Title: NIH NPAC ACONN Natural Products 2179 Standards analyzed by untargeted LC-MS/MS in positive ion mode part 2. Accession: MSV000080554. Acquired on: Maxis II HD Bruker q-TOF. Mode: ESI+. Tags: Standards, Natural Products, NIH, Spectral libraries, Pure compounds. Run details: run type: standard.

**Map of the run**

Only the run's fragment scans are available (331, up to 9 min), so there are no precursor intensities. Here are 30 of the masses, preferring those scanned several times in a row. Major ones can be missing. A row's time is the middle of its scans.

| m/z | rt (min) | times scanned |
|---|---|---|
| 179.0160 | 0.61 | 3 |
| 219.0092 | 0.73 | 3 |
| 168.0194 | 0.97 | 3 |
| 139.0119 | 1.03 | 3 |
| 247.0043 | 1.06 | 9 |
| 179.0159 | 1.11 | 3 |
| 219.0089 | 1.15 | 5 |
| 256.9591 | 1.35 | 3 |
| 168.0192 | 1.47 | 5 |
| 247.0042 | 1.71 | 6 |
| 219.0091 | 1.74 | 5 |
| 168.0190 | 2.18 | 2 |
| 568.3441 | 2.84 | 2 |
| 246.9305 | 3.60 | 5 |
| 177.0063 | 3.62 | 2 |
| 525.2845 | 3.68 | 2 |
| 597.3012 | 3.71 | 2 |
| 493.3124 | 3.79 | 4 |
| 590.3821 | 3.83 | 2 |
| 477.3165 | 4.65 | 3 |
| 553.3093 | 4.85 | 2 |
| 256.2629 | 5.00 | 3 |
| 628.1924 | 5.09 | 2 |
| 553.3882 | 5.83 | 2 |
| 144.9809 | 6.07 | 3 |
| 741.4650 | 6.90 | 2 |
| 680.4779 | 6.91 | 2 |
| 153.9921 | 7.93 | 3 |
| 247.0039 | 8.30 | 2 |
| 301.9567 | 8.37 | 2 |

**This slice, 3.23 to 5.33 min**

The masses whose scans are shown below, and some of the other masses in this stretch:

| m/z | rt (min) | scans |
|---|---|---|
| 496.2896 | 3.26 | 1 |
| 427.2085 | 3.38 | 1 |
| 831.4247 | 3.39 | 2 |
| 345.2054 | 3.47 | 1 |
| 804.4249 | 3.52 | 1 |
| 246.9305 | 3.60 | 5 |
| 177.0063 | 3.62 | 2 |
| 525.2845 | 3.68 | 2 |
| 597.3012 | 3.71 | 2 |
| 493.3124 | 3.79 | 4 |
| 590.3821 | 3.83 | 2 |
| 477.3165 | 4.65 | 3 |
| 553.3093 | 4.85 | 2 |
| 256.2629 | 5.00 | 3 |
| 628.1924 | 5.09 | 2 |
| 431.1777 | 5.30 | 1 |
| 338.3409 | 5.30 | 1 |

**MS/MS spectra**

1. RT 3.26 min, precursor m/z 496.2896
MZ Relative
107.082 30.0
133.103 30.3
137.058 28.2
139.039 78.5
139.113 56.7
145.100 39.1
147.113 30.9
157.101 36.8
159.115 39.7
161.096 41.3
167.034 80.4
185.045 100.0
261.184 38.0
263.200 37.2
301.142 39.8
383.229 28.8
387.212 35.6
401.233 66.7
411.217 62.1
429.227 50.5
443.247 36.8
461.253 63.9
The ion is C26H42NO8+. Likely class: Steroids and steroid derivatives.

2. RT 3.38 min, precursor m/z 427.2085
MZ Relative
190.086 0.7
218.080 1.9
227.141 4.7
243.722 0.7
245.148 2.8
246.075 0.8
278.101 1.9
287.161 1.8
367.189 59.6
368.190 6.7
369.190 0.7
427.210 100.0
The ion is C23H32NaO6+.
Chance of each structure for C23H32O6 [M+Na]+:
  CC(=O)OC1CC(=O)C2(C)C3CC4=C(OC(C)CC4=O)OC3(C)CCC2C1(C)C, p=0.17
  other, p=0.83

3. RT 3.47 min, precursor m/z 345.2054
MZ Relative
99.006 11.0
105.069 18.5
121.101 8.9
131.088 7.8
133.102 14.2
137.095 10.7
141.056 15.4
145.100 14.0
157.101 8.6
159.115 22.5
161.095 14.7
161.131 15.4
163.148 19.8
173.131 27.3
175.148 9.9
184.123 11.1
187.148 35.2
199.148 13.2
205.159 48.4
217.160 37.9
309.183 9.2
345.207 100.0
Likely formula C21H28O4 ([M+H]+, ion C21H29O4+). Likely class: Naphthopyrans.
Chance of each structure for C21H28O4 [M+H]+:
  CC1CC(=O)C2=C(O1)OC1(C)CCC3C(C)(C)C=CC(=O)C3(C)C1C2, p=0.28
  CC1CC2=C(CC3C(C)(CCC4C(C)(C)C=CC(=O)C43C)O2)C(=O)O1, p=0.07
  other, p=0.65

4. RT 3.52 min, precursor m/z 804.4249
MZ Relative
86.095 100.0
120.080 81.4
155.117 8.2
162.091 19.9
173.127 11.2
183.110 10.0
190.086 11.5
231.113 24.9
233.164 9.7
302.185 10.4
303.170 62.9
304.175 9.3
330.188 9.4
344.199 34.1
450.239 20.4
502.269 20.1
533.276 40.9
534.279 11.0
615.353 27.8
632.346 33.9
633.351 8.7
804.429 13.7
Likely formula C42H57N7O9 ([M+H]+, ion C42H58N7O9+).
Chance of each structure for C42H57N7O9 [M+H]+:
  CC=C1NC(=O)C(C)NC(=O)C(C(C)C)NC(=O)C(NC(=O)C(Cc2ccccc2)NC(=O)C(CC(C)C)NC(=O)C(Cc2ccccc2)NC(C)=O)C(C)OC1=O, p=0.44
  other, p=0.56

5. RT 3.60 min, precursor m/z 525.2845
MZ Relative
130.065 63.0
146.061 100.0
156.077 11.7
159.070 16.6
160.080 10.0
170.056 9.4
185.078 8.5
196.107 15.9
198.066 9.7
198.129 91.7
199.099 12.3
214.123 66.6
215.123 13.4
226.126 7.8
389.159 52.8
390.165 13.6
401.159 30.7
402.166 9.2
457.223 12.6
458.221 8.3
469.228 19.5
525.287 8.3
Likely formula C32H36N4O3 ([M+H]+, ion C32H37N4O3+). Likely class: Indoles and derivatives.

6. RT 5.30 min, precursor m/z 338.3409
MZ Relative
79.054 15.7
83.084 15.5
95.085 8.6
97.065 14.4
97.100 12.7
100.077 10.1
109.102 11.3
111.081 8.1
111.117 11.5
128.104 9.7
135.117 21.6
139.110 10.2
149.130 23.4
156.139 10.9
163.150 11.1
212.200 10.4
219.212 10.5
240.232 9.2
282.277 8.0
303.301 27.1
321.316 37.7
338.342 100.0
[M+H]+ of FA 22:1 amide, C22H43NO.

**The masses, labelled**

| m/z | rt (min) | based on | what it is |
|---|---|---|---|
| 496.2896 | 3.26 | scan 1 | C26H42NO8+ |
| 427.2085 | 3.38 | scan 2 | C23H32NaO6+ |
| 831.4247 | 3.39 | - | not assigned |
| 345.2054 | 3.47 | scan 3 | probably C21H28O4 [M+H]+ |
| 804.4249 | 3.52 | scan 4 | probably C42H57N7O9 [M+H]+ |
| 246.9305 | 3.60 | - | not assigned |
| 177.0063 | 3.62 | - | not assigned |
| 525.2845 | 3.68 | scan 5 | probably C32H36N4O3 [M+H]+ |
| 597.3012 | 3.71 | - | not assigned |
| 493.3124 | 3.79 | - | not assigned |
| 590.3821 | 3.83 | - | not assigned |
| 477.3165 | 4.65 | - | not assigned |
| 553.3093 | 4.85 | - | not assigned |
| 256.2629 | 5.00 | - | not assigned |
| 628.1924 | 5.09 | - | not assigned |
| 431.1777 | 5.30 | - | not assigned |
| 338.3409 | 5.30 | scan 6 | FA 22:1 amide, C22H43NO [M+H]+, usually a lab contaminant |